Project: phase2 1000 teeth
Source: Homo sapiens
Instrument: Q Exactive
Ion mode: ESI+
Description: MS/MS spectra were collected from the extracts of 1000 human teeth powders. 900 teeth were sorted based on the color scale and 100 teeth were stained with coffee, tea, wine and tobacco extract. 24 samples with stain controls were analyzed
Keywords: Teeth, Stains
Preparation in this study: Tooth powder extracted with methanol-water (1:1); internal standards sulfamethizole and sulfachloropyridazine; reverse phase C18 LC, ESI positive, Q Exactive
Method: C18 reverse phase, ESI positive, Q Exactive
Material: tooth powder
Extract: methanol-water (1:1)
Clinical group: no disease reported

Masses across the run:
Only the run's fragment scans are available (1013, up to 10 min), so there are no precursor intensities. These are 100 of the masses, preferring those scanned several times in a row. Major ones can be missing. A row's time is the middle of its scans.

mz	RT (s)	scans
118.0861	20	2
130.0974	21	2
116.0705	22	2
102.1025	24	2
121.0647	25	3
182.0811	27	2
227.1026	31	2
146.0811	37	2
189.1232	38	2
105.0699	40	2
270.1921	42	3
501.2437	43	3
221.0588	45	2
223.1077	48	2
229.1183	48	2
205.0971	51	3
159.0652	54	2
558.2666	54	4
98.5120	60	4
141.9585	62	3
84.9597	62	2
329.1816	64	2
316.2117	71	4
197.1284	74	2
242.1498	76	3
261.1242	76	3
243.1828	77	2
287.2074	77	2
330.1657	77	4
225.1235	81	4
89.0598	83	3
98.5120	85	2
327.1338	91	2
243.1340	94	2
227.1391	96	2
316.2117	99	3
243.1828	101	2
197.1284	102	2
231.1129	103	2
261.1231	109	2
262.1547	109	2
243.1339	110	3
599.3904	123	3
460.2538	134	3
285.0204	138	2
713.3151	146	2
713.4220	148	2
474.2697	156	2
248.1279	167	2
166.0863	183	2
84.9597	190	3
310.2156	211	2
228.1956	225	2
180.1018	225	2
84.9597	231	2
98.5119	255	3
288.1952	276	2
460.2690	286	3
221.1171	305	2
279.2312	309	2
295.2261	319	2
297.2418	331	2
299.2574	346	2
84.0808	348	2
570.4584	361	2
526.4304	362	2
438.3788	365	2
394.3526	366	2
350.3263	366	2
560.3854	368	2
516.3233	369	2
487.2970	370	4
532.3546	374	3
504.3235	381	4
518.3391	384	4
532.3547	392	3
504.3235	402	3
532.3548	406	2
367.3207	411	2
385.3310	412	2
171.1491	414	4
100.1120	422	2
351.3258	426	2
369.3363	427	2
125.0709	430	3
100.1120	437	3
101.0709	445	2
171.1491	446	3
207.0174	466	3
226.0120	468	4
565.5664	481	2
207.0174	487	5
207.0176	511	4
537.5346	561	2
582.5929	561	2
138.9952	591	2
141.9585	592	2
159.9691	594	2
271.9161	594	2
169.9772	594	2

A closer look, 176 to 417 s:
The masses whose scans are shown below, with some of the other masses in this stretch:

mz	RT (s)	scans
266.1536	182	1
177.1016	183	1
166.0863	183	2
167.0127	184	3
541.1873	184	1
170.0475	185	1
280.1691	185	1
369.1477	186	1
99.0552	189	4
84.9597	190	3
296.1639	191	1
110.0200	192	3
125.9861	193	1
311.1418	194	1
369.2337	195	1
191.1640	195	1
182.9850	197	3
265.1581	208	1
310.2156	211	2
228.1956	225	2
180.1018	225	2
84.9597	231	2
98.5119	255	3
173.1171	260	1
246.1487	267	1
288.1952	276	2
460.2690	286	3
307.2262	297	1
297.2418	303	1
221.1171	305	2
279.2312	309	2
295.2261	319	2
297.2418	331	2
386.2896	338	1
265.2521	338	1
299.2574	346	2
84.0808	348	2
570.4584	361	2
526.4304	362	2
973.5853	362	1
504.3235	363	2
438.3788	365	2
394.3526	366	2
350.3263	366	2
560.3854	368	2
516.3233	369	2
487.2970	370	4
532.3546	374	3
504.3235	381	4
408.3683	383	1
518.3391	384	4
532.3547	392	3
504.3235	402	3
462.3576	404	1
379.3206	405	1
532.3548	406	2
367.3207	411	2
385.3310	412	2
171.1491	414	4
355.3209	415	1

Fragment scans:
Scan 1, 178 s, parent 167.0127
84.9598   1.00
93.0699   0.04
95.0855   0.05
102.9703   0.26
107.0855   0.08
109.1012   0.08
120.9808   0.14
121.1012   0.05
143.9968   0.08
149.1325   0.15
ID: Likely calcium adduct ion: CaC5H7N2O2+.

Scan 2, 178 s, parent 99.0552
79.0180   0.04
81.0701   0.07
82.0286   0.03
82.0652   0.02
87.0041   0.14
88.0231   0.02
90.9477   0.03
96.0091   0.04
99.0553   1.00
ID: Tentative composition C4H7N2O+.

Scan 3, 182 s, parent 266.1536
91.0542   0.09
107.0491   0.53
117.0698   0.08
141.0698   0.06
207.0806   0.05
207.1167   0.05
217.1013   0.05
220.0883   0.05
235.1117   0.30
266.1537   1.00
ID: Assigned product ions: 235.1117 C17H15O+, 217.1013 C17H13+, 141.0698 C11H9+, 117.0698 C9H9+, 107.0491 C7H7O+, 91.0542 C7H7+. The ion is C18H20NO+.

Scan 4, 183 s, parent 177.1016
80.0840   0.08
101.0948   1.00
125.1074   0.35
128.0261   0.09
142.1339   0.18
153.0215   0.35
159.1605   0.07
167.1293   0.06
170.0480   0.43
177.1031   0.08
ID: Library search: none. No confident formula. By mass alone: 142.1339 C7H16N3+, 125.1074 C7H13N2+.

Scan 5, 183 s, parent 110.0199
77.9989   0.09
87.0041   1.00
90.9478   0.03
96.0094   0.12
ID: Likely inorganic or metal-containing ion.

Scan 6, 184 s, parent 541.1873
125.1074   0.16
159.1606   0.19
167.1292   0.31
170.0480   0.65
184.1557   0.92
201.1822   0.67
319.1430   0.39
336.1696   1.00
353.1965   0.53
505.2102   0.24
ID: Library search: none. No confident formula. Neutral losses: HCl to 505.2102. By mass alone: 159.1606 C7H19N4+, 125.1074 C7H13N2+.

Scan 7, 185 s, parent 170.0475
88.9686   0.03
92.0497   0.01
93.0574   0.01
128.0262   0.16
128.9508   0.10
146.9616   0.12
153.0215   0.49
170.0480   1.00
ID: Peaks explained: 153.0215 C7H6ClN2+, 128.0262 C6H7ClN+. C7H9ClN3+; most likely C7H8ClN3 as [M+H]+. No structure assigned.
Possible structures for C7H8ClN3 [M+H]+ (probability): 39% 4-chlorophenylguanidine, N=C(N)Nc1ccc(Cl)cc1; 13% 2-(2-chlorophenyl)guanidine, NC(N)=Nc1ccccc1Cl; 48% other

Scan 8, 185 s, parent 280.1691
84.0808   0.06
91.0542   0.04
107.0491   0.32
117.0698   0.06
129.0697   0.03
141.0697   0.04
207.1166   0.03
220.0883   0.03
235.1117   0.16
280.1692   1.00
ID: Assigned product ions: 235.1117 C17H15O+, 141.0697 C11H9+, 117.0698 C9H9+, 107.0491 C7H7O+, 91.0542 C7H7+, 84.0808 C5H10N+. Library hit: Doxepin; C19H21NO; [M+H]+; CN(C)CCC=C1c2ccccc2COc2ccccc21.

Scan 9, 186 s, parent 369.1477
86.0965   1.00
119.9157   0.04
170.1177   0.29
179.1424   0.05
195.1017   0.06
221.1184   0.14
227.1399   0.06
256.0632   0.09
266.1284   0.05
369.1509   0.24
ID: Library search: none. Ranked ion formulas (unconfirmed): C17H25N2O5S+, score 0.37. By mass alone: 170.1177 C9H16NO2+, 86.0965 C5H12N+. Often a marker: 86.0965 (leucine or isoleucine immonium); isomers are possible.

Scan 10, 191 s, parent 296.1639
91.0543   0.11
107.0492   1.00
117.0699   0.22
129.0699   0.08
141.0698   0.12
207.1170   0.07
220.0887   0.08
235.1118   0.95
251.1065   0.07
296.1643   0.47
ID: Peaks explained: 235.1118 C17H15O+, 107.0492 C7H7O+. The ion is C19H22NO2+.

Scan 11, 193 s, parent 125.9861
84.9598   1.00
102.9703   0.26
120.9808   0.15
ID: Likely calcium adduct ion: CaC3H4NO2+.

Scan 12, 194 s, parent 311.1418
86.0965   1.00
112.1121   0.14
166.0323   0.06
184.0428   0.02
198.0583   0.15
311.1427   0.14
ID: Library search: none. Ranked ion formulas (unconfirmed): C15H23N2O3S+, score 0.88. Top candidate: [M+H]+ of C15H22N2O3S. If C15H23N2O3S+: peaks explained: 198.0583 C9H12NO2S+, 86.0965 C5H12N+.

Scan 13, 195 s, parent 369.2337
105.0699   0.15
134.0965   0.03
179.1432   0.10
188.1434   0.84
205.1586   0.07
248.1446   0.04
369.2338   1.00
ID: Assigned product ions: 205.1586 C14H21O+, 188.1434 C13H18N+, 179.1432 C12H19O+, 105.0699 C8H9+. C23H30FN2O+; most likely C23H29FN2O as [M+H]+. No structure assigned.

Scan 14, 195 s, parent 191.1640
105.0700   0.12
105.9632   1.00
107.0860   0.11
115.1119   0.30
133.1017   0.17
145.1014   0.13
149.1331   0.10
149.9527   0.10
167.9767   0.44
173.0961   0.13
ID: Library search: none. No confident formula. By mass alone: 115.1119 C7H15O+.

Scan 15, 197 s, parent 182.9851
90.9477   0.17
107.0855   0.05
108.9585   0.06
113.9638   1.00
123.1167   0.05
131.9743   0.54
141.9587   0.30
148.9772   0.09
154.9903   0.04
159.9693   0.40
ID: Likely inorganic or metal-containing ion.

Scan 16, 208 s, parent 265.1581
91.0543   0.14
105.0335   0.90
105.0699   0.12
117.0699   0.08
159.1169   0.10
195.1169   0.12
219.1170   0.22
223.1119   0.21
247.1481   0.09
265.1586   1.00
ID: Peaks explained: 223.1119 C16H15O+, 219.1170 C17H15+, 195.1169 C15H15+, 105.0699 C8H9+, 105.0335 C7H5O+, 91.0543 C7H7+. The ion is C19H21O+.

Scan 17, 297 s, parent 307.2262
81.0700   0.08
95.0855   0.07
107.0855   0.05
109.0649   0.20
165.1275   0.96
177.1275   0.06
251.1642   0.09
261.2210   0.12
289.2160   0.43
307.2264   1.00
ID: Assigned product ions: 289.2160 C19H29O2+, 261.2210 C18H29O+, 251.1642 C15H23O3+, 165.1275 C11H17O+, 109.0649 C7H9O+, 81.0700 C6H9+. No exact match. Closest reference: FA 18:3;O ([M+H-H2O]+ 277.2162), shifted by +30.0106 (+CH2O). That gives C19H31O3+. The formula is firmer than the structure.

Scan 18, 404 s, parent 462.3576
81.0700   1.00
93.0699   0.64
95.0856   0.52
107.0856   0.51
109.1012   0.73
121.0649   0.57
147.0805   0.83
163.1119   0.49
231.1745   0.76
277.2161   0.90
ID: Fragment formulas: 277.2161 C18H29O2+, 231.1745 C16H23O+, 147.0805 C10H11O+, 109.1012 C8H13+, 93.0699 C7H9+, 81.0700 C6H9+. Formula C28H47NO4 ([M+H]+), rings plus double bonds: 6. No structure assigned.

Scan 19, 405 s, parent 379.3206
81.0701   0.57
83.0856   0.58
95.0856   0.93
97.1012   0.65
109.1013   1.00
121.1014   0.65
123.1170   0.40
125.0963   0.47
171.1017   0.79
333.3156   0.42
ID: Peaks explained: 109.1013 C8H13+, 95.0856 C7H11+. The ion is C24H43O3+.

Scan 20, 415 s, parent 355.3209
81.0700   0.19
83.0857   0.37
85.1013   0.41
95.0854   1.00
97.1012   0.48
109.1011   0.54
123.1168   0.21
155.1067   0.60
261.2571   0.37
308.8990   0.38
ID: Peaks explained: 155.1067 C9H15O2+, 95.0854 C7H11+. The ion is C22H43O3+.

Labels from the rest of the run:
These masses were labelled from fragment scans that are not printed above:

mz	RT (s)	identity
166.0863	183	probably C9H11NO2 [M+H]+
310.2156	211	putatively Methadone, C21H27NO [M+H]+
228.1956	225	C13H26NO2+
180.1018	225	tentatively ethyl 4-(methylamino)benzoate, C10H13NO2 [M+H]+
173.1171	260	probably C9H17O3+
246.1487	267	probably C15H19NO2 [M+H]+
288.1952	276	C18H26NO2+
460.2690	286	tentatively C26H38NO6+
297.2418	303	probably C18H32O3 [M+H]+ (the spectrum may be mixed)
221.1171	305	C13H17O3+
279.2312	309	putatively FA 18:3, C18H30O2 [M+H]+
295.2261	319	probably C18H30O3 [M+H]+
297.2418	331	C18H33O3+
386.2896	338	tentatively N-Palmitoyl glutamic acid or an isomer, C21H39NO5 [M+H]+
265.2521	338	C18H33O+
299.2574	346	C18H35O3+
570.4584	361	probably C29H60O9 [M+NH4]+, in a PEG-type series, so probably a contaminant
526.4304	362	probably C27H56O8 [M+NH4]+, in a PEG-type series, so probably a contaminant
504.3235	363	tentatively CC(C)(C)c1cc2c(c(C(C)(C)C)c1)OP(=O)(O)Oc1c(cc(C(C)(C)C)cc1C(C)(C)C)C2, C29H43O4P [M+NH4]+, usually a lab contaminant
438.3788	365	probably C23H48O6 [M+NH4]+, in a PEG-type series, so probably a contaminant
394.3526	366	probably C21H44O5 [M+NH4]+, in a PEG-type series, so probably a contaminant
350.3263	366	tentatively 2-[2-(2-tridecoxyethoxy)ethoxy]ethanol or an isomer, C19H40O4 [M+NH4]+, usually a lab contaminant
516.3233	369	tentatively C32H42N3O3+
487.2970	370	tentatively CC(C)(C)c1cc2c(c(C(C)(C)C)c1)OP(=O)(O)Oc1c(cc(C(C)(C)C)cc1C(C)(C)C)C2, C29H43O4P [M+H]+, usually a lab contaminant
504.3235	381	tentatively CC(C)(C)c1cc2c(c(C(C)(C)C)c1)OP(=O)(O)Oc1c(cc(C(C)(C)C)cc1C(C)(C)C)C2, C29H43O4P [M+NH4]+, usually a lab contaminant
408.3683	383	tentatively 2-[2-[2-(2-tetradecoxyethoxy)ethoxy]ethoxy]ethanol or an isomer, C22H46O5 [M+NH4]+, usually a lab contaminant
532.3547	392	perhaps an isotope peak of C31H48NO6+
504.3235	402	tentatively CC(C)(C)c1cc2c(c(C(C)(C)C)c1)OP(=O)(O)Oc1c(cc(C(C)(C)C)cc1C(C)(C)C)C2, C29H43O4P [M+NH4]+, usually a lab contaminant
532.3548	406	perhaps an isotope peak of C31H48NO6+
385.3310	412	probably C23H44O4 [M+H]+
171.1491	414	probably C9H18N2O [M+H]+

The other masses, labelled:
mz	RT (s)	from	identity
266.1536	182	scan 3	C18H20NO+
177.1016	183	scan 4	not assigned
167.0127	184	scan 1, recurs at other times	probably a calcium adduct ion (perhaps background, or a peak's tail)
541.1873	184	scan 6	not assigned
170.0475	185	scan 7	probably C7H8ClN3 [M+H]+
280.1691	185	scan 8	putatively Doxepin, C19H21NO [M+H]+
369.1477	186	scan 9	not assigned
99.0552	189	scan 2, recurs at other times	tentatively C4H7N2O+ (perhaps background, or a peak's tail)
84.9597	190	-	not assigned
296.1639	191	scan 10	C19H22NO2+
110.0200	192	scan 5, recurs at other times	probably an inorganic or metal-containing ion (perhaps background, or a peak's tail)
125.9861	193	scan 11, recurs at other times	probably a calcium adduct ion (perhaps background, or a peak's tail)
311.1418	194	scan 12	not assigned
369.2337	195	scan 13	probably C23H29FN2O [M+H]+
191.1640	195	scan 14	not assigned
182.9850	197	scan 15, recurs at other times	probably an inorganic or metal-containing ion (perhaps background, or a peak's tail)
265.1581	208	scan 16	C19H21O+
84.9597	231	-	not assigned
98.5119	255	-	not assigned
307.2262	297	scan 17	C19H31O3+
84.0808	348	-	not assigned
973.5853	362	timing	probably [2M+H]+ of the molecule that gives 504.3235 (C29H43O4P), usually a lab contaminant
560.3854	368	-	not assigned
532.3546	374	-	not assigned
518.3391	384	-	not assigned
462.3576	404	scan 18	probably C28H47NO4 [M+H]+
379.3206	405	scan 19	C24H43O3+
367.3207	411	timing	probably [M+H-H2O]+ of the molecule that gives 385.3310 (C23H44O4)
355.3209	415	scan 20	C22H43O3+

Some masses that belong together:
- At 363 s, 2 masses probably come from one molecule, tentatively CC(C)(C)c1cc2c(c(C(C)(C)C)c1)OP(=O)(O)Oc1c(cc(C(C)(C)C)cc1C(C)(C)C)C2 (C29H43O4P), usually a lab contaminant: 504.3235 [M+NH4]+ and 973.5853 [2M+H]+.
- At 412 s, 2 masses probably come from one molecule, C23H44O4: 385.3310 [M+H]+ and 367.3207 [M+H-H2O]+.